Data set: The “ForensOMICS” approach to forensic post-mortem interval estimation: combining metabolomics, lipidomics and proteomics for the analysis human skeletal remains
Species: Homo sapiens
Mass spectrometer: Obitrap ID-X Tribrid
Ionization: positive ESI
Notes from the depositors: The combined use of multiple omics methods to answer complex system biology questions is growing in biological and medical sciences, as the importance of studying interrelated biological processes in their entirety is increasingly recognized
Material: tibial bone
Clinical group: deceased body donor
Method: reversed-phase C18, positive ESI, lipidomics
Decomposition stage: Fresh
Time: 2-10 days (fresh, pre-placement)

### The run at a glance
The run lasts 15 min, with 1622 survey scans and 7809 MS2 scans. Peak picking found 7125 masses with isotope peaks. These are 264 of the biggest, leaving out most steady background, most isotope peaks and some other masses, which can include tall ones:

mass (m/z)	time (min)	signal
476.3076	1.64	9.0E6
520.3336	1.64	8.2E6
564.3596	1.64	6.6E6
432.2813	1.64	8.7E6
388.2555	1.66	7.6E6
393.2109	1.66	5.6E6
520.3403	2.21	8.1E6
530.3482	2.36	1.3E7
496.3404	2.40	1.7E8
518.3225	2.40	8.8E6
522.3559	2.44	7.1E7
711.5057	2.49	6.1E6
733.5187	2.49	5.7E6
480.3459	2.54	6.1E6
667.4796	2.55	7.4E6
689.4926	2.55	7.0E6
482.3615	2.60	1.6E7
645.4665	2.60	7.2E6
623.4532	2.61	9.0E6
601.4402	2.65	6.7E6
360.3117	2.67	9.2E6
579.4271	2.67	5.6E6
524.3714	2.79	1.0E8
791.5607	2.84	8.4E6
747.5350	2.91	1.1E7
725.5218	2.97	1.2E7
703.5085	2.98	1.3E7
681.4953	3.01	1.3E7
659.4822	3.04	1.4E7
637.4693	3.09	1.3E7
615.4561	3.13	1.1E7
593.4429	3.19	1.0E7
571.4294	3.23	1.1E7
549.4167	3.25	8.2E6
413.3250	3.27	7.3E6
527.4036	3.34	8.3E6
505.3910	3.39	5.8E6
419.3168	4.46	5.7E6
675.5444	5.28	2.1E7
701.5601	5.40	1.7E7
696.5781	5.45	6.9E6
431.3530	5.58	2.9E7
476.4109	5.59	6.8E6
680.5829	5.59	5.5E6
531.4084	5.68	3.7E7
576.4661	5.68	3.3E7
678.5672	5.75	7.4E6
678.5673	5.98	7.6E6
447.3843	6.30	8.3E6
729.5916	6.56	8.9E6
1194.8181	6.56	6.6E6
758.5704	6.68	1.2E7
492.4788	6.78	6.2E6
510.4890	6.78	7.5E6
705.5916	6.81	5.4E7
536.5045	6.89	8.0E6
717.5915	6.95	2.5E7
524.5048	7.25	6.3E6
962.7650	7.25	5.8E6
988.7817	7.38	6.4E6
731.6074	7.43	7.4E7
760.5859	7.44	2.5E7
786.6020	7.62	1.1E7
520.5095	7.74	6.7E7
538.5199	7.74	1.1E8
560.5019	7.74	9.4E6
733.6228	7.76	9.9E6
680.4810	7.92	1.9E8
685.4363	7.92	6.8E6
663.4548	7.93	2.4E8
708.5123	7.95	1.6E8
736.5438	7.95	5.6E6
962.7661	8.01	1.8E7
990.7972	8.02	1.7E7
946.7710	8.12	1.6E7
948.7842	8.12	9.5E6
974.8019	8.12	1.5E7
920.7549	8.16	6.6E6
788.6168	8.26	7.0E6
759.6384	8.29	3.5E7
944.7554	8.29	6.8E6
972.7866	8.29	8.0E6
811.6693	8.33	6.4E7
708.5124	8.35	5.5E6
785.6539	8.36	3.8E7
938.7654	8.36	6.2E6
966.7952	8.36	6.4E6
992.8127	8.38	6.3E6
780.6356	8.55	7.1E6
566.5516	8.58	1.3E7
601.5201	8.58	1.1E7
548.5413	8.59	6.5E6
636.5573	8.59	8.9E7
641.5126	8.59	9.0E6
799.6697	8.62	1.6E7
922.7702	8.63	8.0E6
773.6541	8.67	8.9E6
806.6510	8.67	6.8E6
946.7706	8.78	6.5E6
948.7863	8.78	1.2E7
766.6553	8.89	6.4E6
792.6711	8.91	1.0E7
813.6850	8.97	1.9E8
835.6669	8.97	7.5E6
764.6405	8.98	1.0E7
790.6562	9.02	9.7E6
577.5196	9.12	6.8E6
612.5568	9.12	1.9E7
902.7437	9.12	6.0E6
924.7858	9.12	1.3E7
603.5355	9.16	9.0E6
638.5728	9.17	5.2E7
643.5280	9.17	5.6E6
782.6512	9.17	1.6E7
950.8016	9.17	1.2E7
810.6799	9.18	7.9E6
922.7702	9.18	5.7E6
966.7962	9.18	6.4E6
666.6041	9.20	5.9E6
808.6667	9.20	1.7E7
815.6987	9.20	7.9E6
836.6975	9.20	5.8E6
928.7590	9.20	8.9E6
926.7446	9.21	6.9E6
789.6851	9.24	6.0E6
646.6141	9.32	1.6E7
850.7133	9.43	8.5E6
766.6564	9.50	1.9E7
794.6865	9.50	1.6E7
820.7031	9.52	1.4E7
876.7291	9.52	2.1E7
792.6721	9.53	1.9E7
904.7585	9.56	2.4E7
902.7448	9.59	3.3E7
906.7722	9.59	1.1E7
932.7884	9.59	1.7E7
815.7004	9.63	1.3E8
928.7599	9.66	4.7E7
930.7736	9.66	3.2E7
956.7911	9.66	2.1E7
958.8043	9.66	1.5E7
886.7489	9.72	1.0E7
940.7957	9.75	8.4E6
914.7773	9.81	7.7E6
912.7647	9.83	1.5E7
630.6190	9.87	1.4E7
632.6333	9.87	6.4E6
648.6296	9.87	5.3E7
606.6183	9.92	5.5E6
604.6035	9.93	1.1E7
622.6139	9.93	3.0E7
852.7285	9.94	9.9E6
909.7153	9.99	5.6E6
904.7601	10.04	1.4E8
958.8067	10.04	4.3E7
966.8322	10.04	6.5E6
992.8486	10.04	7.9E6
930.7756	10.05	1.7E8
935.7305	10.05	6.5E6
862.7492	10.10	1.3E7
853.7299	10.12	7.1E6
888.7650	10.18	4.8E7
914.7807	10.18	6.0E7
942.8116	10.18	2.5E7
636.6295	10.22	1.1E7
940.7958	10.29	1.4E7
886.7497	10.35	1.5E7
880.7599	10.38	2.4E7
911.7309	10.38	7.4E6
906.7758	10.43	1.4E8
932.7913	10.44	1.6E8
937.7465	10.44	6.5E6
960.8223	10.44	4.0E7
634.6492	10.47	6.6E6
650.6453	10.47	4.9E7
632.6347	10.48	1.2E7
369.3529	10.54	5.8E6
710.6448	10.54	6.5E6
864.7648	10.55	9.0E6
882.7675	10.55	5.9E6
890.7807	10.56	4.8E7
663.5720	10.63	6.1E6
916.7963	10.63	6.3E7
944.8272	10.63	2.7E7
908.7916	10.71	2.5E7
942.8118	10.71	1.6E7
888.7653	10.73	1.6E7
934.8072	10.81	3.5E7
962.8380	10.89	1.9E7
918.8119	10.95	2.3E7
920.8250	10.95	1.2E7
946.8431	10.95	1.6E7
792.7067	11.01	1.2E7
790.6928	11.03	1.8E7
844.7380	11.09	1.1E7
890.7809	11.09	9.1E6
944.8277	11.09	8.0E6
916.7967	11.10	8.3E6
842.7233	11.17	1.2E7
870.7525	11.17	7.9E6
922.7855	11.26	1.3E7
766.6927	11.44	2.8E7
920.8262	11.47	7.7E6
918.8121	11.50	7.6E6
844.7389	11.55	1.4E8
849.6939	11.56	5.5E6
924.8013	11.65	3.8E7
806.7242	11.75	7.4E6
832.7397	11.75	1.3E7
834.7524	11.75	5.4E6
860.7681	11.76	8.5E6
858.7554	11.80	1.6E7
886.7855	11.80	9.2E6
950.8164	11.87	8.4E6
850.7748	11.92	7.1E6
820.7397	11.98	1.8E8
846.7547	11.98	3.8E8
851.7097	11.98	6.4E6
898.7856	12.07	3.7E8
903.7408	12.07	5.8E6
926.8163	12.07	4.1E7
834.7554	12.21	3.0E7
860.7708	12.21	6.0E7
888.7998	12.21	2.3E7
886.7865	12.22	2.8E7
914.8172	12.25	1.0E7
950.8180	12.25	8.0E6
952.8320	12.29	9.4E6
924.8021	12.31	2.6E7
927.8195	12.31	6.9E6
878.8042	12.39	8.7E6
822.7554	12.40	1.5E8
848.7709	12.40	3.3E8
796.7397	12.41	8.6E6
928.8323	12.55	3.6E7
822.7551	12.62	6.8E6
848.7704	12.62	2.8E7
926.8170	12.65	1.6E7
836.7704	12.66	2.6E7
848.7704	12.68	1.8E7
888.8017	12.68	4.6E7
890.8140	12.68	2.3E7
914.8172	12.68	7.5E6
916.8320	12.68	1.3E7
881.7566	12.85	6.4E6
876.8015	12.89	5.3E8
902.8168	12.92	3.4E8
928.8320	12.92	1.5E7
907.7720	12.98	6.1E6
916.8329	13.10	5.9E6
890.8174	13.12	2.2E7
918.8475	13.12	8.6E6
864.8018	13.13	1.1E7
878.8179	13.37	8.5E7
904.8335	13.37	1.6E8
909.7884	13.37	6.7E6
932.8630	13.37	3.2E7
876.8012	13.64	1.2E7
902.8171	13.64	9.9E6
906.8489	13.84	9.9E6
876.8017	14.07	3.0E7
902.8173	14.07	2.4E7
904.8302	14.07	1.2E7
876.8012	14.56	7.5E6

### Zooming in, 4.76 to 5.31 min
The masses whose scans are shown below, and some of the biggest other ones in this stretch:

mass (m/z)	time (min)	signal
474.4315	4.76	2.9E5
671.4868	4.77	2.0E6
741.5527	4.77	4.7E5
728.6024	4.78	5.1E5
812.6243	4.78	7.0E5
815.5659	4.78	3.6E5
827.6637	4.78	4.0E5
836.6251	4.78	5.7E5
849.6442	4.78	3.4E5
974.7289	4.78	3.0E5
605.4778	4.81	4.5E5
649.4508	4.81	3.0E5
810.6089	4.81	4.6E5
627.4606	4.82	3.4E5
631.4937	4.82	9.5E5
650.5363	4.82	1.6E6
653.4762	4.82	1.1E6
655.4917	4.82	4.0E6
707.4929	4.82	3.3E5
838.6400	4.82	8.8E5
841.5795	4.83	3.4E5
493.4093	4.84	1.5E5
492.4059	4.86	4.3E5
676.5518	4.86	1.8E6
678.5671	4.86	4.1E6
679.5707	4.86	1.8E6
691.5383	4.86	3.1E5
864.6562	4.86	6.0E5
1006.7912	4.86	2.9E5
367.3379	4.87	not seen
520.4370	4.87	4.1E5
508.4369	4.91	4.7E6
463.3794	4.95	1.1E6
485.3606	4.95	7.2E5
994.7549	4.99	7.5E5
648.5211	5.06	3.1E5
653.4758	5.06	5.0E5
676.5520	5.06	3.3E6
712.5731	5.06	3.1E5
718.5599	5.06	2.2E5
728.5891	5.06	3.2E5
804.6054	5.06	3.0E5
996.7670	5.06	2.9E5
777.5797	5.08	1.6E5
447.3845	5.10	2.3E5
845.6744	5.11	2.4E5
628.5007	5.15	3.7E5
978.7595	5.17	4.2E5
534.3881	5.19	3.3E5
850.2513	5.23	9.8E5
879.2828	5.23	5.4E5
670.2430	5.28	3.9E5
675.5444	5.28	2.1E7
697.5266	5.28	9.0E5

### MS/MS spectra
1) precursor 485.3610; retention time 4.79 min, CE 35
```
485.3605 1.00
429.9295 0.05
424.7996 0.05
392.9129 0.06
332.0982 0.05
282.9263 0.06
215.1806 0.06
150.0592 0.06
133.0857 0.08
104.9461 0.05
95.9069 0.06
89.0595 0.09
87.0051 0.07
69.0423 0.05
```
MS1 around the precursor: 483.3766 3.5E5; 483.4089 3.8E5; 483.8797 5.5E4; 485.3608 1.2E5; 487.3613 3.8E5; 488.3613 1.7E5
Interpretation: Best ion formula, uncertain: C29H50NaO4+. This ion alone may not settle the call.

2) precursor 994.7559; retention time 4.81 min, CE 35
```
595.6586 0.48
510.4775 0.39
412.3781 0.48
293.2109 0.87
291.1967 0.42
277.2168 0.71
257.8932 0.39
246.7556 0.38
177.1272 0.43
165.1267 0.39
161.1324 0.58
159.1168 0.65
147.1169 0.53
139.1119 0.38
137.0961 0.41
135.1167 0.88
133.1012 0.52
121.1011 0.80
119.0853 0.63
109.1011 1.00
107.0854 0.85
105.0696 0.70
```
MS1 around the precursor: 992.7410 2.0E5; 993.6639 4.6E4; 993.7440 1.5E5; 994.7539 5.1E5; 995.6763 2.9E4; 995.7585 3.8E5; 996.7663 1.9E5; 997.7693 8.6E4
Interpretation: Best ion formula, uncertain: C57H104NO12+.
Peak formulas, by exact mass:
- m/z 510.4775 C36H62O+•
- m/z 412.3781 C25H50NO3+
- m/z 293.2109 C18H29O3+
- m/z 277.2168 C18H29O2+
- m/z 177.1272 C12H17O+
- m/z 165.1267 C11H17O+
- m/z 161.1324 C12H17+
- m/z 159.1168 C12H15+
- m/z 147.1169 C11H15+
- m/z 139.1119 C9H15O+
- m/z 137.0961 C9H13O+
- m/z 135.1167 C10H15+
- m/z 133.1012 C10H13+
- m/z 121.1011 C9H13+
- m/z 119.0853 C9H11+
- m/z 109.1011 C8H13+
- m/z 107.0854 C8H11+
- m/z 105.0696 C8H9+

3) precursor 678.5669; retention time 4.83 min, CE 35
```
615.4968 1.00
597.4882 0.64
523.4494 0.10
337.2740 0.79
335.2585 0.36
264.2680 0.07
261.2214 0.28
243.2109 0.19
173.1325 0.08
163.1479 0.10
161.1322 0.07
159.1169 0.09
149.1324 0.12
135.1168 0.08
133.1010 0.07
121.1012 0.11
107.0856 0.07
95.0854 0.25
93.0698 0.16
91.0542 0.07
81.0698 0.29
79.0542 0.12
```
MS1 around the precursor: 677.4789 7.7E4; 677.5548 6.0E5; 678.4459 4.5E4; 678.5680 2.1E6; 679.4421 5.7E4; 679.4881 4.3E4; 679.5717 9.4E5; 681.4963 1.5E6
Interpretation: Likely formula C41H72O6 ([M+NH4]+, ion C41H76NO6+).
Peak formulas, by exact mass:
- m/z 615.4968 C39H67O5+
- m/z 597.4882 C39H65O4+
- m/z 337.2740 C21H37O3+
- m/z 335.2585 C21H35O3+
- m/z 264.2680 C18H34N+
- m/z 261.2214 C18H29O+
- m/z 243.2109 C18H27+
- m/z 173.1325 C13H17+
- m/z 163.1479 C12H19+
- m/z 161.1322 C12H17+
- m/z 159.1169 C12H15+
- m/z 149.1324 C11H17+
- m/z 135.1168 C10H15+
- m/z 133.1010 C10H13+
- m/z 121.1012 C9H13+
- m/z 107.0856 C8H11+
- m/z 95.0854 C7H11+
- m/z 93.0698 C7H9+
- m/z 91.0542 C7H7+
- m/z 81.0698 C6H9+
- m/z 79.0542 C6H7+

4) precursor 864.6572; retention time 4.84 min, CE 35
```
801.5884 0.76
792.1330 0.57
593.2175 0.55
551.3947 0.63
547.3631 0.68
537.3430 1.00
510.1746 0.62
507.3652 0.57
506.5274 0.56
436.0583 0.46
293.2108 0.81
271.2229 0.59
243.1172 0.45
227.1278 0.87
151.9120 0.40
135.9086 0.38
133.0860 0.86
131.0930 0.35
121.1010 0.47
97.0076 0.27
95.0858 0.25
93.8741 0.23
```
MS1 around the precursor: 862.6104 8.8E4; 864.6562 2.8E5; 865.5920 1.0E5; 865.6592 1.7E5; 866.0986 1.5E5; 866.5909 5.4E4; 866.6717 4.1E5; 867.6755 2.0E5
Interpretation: Low-mass fragments fit 133.0860 C6H13O3+, 121.1010 C9H13+, 95.0858 C7H11+. Possible markers: 133.0860 (polyethylene glycol unit).

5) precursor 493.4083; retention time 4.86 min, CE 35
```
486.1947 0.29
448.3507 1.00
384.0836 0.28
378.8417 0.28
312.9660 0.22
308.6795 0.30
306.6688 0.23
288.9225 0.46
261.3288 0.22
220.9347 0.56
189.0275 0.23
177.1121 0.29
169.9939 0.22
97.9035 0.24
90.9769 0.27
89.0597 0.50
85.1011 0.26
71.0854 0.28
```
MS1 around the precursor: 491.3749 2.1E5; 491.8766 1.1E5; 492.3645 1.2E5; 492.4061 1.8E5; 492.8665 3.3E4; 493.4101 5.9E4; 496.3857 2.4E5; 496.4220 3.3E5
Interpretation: Neutral losses: C2H7N to 448.3507. Low-mass fragments fit 89.0597 C4H9O2+, 85.1011 C6H13+, 71.0854 C5H11+. Possible markers: 89.0597 (polyethylene glycol unit).

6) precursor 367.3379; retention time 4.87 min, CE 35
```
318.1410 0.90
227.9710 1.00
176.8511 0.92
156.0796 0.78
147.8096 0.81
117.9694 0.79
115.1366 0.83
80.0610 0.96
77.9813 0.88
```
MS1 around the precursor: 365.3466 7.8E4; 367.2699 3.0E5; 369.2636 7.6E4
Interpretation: Best ion formula, uncertain: C27H43+. This scan alone may not settle the call. Some main peaks are unassigned, so the spectrum may be mixed.

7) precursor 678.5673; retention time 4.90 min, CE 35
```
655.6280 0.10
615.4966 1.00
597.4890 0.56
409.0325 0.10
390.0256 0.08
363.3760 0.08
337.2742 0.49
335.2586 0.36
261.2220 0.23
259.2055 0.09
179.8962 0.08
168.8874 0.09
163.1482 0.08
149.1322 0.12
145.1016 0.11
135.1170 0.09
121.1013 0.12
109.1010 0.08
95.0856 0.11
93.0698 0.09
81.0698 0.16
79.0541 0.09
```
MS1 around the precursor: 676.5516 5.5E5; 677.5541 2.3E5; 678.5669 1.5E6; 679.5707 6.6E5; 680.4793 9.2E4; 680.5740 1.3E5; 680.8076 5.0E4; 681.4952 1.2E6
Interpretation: Likely formula C41H72O6 ([M+NH4]+, ion C41H76NO6+). Class: Glycerolipids.
Peak formulas, by exact mass:
- m/z 615.4966 C39H67O5+
- m/z 597.4890 C39H65O4+
- m/z 337.2742 C21H37O3+
- m/z 335.2586 C21H35O3+
- m/z 261.2220 C18H29O+
- m/z 259.2055 C18H27O+
- m/z 163.1482 C12H19+
- m/z 149.1322 C11H17+
- m/z 145.1016 C11H13+
- m/z 135.1170 C10H15+
- m/z 121.1013 C9H13+
- m/z 109.1010 C8H13+
- m/z 95.0856 C7H11+
- m/z 93.0698 C7H9+
- m/z 81.0698 C6H9+
- m/z 79.0541 C6H7+

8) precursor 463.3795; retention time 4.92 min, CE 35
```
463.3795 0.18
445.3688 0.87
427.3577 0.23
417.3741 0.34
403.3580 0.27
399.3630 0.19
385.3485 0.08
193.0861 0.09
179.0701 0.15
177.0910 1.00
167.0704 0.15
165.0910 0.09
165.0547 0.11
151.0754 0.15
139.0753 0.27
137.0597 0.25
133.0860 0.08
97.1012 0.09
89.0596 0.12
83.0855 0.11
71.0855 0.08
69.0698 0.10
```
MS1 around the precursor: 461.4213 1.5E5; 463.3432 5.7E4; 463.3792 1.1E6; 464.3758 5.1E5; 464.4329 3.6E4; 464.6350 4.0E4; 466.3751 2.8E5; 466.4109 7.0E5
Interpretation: The ion is C29H51O4+.
Peak formulas, by exact mass:
- m/z 463.3795 C29H51O4+ (precursor)
- m/z 445.3688 C29H49O3+ (loss of H2O)
- m/z 427.3577 C29H47O2+ (loss of 2 H2O)
- m/z 417.3741 C28H49O2+ (loss of CH2O2)
- m/z 403.3580 C27H47O2+ (loss of C2H4O2)
- m/z 399.3630 C28H47O+ (loss of CH2O2 + H2O)
- m/z 193.0861 C11H13O3+
- m/z 179.0701 C10H11O3+
- m/z 177.0910 C11H13O2+
- m/z 167.0704 C9H11O3+
- m/z 165.0910 C10H13O2+
- m/z 165.0547 C9H9O3+
- m/z 151.0754 C9H11O2+
- m/z 139.0753 C8H11O2+
- m/z 137.0597 C8H9O2+
- m/z 97.1012 C7H13+
- m/z 83.0855 C6H11+
- m/z 71.0855 C5H11+
- m/z 69.0698 C5H9+

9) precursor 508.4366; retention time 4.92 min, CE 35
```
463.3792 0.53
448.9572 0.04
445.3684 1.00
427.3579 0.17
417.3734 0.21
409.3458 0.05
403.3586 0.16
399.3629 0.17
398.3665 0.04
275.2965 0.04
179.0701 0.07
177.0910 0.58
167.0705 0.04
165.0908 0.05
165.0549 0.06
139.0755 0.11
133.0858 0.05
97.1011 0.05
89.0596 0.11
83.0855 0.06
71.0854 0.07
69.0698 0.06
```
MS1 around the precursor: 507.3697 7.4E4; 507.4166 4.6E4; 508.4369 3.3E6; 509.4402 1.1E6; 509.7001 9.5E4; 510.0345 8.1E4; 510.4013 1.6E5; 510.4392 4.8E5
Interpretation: Best ion formula, uncertain: C31H58NO4+.
Peak formulas, by exact mass:
- m/z 463.3792 C29H51O4+ (loss of C2H7N)
- m/z 445.3684 C29H49O3+
- m/z 427.3579 C29H47O2+
- m/z 417.3734 C28H49O2+ (loss of C3H9NO2)
- m/z 409.3458 C29H45O+
- m/z 399.3629 C28H47O+
- m/z 179.0701 C10H11O3+
- m/z 177.0910 C11H13O2+
- m/z 167.0705 C9H11O3+
- m/z 165.0908 C10H13O2+
- m/z 165.0549 C9H9O3+
- m/z 139.0755 C8H11O2+
- m/z 97.1011 C7H13+
- m/z 83.0855 C6H11+
- m/z 71.0854 C5H11+
- m/z 69.0698 C5H9+

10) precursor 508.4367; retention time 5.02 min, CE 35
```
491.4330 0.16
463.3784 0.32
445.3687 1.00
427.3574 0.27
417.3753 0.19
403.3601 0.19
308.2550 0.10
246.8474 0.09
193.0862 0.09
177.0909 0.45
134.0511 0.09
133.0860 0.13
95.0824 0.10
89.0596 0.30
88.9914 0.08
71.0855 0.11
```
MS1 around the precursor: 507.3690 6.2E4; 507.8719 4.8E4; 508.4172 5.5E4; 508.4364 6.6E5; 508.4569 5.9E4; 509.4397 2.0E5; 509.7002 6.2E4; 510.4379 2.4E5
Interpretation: Best ion formula, uncertain: C31H58NO4+.
Peak formulas, by exact mass:
- m/z 491.4330 C31H57NO3+•
- m/z 463.3784 C29H51O4+ (loss of C2H7N)
- m/z 445.3687 C29H49O3+
- m/z 427.3574 C29H47O2+
- m/z 193.0862 C11H13O3+
- m/z 177.0909 C11H13O2+
- m/z 71.0855 C5H11+

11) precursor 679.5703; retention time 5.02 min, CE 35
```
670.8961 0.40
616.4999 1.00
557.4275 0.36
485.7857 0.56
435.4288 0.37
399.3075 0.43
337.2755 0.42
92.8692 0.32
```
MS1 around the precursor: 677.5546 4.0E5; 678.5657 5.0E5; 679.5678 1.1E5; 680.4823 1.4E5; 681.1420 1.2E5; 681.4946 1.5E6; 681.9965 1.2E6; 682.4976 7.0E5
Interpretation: Best ion formula, uncertain: C41H76NO6+. The selected precursor is its M+1 isotope peak.

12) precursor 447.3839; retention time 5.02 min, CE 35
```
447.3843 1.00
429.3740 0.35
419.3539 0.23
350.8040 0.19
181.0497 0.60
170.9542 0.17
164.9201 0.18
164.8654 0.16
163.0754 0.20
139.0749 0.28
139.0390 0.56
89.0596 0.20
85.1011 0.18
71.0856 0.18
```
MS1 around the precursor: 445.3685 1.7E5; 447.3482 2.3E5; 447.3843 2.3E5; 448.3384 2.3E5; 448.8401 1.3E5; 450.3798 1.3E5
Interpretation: Best ion formula, uncertain: C29H51O3+. This scan alone may not settle the call. The spectrum may be mixed.
Chance of each structure for C29H50O3 [M+H]+:
- Tocopherylquinone, CC1=C(C)C(=O)C(CCC(C)(O)CCCC(C)CCCC(C)CCCC(C)C)=C(C)C1=O 26%
- CCCCCCCCCCCCCCCCC(C)(O)CCC1=C(C)C(=O)C(C)=C(C)C1=O 4%
- none of these 70%
Peak formulas, by exact mass:
- m/z 447.3843 C29H51O3+ (precursor)
- m/z 429.3740 C29H49O2+ (loss of H2O)
- m/z 163.0754 C10H11O2+
- m/z 139.0749 C8H11O2+
- m/z 139.0390 C7H7O3+
- m/z 85.1011 C6H13+
- m/z 71.0856 C5H11+

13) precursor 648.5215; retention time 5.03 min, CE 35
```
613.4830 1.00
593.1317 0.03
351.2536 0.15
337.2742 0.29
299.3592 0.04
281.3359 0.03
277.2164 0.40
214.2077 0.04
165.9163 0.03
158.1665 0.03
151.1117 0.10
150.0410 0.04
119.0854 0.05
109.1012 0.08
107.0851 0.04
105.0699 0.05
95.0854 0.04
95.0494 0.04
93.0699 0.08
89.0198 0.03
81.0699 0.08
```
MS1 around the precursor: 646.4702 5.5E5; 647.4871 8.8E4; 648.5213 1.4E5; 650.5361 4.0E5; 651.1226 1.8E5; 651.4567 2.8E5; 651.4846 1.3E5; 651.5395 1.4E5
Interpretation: Best ion formula, uncertain: C39H70NO6+.
Peak formulas, by exact mass:
- m/z 613.4830 C39H65O5+ (loss of H2O + NH3)
- m/z 351.2536 C21H35O4+
- m/z 337.2742 C21H37O3+
- m/z 277.2164 C18H29O2+
- m/z 151.1117 C10H15O+
- m/z 119.0854 C9H11+
- m/z 109.1012 C8H13+
- m/z 105.0699 C8H9+
- m/z 95.0854 C7H11+
- m/z 93.0699 C7H9+
- m/z 81.0699 C6H9+

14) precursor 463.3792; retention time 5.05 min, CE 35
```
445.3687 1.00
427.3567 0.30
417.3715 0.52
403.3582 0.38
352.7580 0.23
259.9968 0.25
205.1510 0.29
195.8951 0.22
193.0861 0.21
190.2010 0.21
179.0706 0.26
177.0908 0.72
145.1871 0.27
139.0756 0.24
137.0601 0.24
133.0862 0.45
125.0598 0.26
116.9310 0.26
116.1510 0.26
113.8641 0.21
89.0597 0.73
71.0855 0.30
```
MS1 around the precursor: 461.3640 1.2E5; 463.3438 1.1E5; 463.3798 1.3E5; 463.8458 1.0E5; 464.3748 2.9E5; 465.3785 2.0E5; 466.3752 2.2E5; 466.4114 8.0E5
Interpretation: Best ion formula, uncertain: C29H51O4+. The spectrum may be mixed.
Chance of each structure for C29H50O4 [M+H]+:
- Alpha-Tocospiro A, CC(=O)C1(O)C(C)=C(C)C(=O)C12CCC(C)(CCCC(C)CCCC(C)CCCC(C)C)O2 19%
- CC(=O)C12OC(C)(CCCC(C)CCCC(C)CCCC(C)C)CCC1(O)C(=O)C(C)=C2C 10%
- none of these 71%
Peak formulas, by exact mass:
- m/z 445.3687 C29H49O3+ (loss of H2O)
- m/z 427.3567 C29H47O2+ (loss of 2 H2O)
- m/z 417.3715 C28H49O2+ (loss of CH2O2)
- m/z 403.3582 C27H47O2+ (loss of C2H4O2)
- m/z 193.0861 C11H13O3+
- m/z 179.0706 C10H11O3+
- m/z 177.0908 C11H13O2+
- m/z 139.0756 C8H11O2+
- m/z 137.0601 C8H9O2+
- m/z 125.0598 C7H9O2+
- m/z 71.0855 C5H11+

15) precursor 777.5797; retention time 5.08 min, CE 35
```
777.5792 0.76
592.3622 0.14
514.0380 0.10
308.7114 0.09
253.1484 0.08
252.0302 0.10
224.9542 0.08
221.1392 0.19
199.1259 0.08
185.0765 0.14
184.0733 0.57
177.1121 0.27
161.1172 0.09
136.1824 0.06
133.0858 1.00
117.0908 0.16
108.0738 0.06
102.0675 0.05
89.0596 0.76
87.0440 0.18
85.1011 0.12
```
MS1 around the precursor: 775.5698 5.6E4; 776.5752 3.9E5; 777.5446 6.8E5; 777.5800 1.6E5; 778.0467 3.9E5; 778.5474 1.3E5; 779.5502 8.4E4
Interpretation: Low-mass fragments fit 161.1172 C8H17O3+, 133.0858 C6H13O3+, 117.0908 C6H13O2+, 89.0596 C4H9O2+, 87.0440 C4H7O2+, 85.1011 C6H13+. Possible markers: 133.0858 (polyethylene glycol unit), 89.0596 (polyethylene glycol unit). The spectrum may be mixed.

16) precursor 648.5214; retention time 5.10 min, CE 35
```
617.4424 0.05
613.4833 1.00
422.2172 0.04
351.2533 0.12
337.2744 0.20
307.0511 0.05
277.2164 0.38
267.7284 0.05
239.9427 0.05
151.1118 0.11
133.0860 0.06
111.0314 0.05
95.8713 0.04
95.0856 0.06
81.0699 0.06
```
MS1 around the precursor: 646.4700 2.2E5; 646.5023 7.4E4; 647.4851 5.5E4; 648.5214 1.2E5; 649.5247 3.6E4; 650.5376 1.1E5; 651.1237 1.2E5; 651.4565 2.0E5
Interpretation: Best ion formula, uncertain: C39H70NO6+.
Peak formulas, by exact mass:
- m/z 613.4833 C39H65O5+ (loss of H2O + NH3)
- m/z 351.2533 C21H35O4+
- m/z 337.2744 C21H37O3+
- m/z 277.2164 C18H29O2+
- m/z 151.1118 C10H15O+
- m/z 95.0856 C7H11+
- m/z 81.0699 C6H9+

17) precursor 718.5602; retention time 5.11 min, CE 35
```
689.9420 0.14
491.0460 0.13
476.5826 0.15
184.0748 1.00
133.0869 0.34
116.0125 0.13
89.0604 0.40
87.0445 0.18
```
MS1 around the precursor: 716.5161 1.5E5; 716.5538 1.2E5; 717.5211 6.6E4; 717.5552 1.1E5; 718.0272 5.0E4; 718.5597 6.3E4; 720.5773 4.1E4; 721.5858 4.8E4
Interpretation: Tentatively the lipid SM 34:2;O3 (C39H77N2O7P, [M+H]+). The selected precursor is its M+1 isotope peak.

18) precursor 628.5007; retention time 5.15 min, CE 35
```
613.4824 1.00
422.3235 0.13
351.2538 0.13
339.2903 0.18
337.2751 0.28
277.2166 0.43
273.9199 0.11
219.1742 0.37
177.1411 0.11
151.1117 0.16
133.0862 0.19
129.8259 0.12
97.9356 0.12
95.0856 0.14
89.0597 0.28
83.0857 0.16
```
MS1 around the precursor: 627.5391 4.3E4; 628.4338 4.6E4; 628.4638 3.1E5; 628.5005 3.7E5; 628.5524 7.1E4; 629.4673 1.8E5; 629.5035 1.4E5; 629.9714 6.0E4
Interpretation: Best ion formula, uncertain: C32H70NO10+. The call may need more than this one scan. The spectrum may be mixed.
Peak formulas, by exact mass:
- m/z 339.2903 C21H39O3+
- m/z 337.2751 C24H35N+•
- m/z 277.2166 C18H29O2+
- m/z 219.1742 C15H23O+
- m/z 151.1117 C10H15O+
- m/z 133.0862 C6H13O3+
- m/z 95.0856 C7H11+
- m/z 89.0597 C4H9O2+
- m/z 83.0857 C6H11+

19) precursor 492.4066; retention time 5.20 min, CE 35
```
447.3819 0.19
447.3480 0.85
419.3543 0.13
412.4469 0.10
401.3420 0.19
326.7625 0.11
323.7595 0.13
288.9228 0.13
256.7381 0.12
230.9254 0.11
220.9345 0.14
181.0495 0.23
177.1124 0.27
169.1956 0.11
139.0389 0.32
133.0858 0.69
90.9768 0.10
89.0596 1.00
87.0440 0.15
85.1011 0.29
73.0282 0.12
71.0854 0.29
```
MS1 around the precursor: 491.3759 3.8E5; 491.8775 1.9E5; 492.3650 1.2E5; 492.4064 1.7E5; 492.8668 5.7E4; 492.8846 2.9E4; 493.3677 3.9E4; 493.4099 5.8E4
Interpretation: Neutral losses: C2H7N to 447.3480. Low-mass fragments fit 169.1956 C12H25+, 139.0389 C7H7O3+, 133.0858 C6H13O3+, 89.0596 C4H9O2+, 87.0440 C4H7O2+, 85.1011 C6H13+, 73.0282 C3H5O2+, 71.0854 C5H11+. Possible markers: 133.0858 (polyethylene glycol unit), 89.0596 (polyethylene glycol unit). The spectrum may be mixed.

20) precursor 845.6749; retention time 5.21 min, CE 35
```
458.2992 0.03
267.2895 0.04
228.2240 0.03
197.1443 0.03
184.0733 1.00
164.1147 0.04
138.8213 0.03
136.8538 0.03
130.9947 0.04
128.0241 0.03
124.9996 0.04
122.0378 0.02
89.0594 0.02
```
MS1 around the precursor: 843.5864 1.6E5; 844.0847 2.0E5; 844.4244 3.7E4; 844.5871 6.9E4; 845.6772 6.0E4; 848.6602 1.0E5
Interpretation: Best ion formula, uncertain: C47H94N2O8P+.
Peak formulas, by exact mass:
- m/z 184.0733 C5H15NO4P+

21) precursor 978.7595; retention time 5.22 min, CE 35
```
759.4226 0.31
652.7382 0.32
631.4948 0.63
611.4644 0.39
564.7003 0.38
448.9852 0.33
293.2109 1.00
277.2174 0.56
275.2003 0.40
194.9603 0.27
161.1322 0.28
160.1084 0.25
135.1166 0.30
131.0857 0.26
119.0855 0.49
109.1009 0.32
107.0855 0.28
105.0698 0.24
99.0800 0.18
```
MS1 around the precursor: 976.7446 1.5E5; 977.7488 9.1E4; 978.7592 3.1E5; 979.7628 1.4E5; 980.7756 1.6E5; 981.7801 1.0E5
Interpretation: Low-mass fragments fit 161.1322 C12H17+, 135.1166 C10H15+, 131.0857 C10H11+, 119.0855 C9H11+, 109.1009 C8H13+, 107.0855 C8H11+, 105.0698 C8H9+, 99.0800 C6H11O+.

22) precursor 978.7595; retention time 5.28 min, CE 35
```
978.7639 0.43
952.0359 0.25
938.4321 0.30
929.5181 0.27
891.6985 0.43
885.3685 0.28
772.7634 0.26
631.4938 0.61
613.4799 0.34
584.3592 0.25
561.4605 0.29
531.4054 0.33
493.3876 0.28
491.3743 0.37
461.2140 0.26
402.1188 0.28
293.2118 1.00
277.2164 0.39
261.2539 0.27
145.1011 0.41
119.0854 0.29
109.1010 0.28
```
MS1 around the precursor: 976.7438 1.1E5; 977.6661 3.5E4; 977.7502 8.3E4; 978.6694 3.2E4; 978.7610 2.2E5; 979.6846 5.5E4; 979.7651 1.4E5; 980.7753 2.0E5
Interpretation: Low-mass fragments fit 145.1011 C11H13+, 119.0854 C9H11+, 109.1010 C8H13+.

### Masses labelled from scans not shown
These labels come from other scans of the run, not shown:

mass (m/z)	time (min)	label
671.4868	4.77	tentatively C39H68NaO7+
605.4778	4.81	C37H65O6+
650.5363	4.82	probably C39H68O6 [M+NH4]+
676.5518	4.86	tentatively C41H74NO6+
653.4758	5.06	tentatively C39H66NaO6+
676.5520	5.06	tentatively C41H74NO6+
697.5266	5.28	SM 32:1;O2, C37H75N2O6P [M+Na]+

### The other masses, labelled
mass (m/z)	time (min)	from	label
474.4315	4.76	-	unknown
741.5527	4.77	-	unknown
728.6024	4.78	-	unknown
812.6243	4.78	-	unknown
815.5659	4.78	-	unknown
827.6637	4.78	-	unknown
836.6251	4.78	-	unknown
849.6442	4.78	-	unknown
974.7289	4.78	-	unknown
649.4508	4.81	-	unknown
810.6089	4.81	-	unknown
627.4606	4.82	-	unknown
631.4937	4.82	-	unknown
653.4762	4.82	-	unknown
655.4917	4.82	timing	probably [M+Na]+ of the molecule that gives 650.5363 (C39H68O6)
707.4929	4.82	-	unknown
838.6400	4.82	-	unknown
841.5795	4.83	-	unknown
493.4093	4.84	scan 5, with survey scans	probably an isotope peak of 492.4059
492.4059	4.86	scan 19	unknown
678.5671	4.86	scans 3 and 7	probably C41H72O6 [M+NH4]+
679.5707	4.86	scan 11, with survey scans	probably an isotope peak of 678.5671
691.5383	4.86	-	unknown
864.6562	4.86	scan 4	unknown
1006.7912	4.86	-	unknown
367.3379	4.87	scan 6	tentatively C27H43+ (the spectrum may be mixed) (not in the survey scan, so doubtful)
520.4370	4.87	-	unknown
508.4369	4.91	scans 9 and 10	tentatively C31H58NO4+
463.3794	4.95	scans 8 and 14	C29H51O4+
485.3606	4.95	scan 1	tentatively C29H50NaO4+
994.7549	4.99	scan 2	tentatively C57H104NO12+
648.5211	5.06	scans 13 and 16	tentatively C39H70NO6+
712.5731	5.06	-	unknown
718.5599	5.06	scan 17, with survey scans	probably an isotope peak of 717.5557
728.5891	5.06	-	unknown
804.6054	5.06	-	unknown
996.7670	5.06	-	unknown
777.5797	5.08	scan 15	unknown
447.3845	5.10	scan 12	tentatively C29H51O3+ (the spectrum may be mixed)
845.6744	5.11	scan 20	tentatively C47H94N2O8P+
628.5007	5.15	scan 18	tentatively C32H70NO10+ (the spectrum may be mixed)
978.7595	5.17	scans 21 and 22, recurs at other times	unknown (perhaps background, or a peak's tail)
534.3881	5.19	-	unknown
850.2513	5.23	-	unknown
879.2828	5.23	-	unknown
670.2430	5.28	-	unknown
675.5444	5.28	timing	probably [M+H]+ of the molecule that gives 697.5266 (SM 32:1;O2)

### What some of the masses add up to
- At 4.82 min, 2 masses probably come from one molecule, C39H68O6: 650.5363 [M+NH4]+ and 655.4917 [M+Na]+.
- At 5.28 min, 2 masses probably come from one molecule, SM 32:1;O2 (C37H75N2O6P): 697.5266 [M+Na]+ and 675.5444 [M+H]+.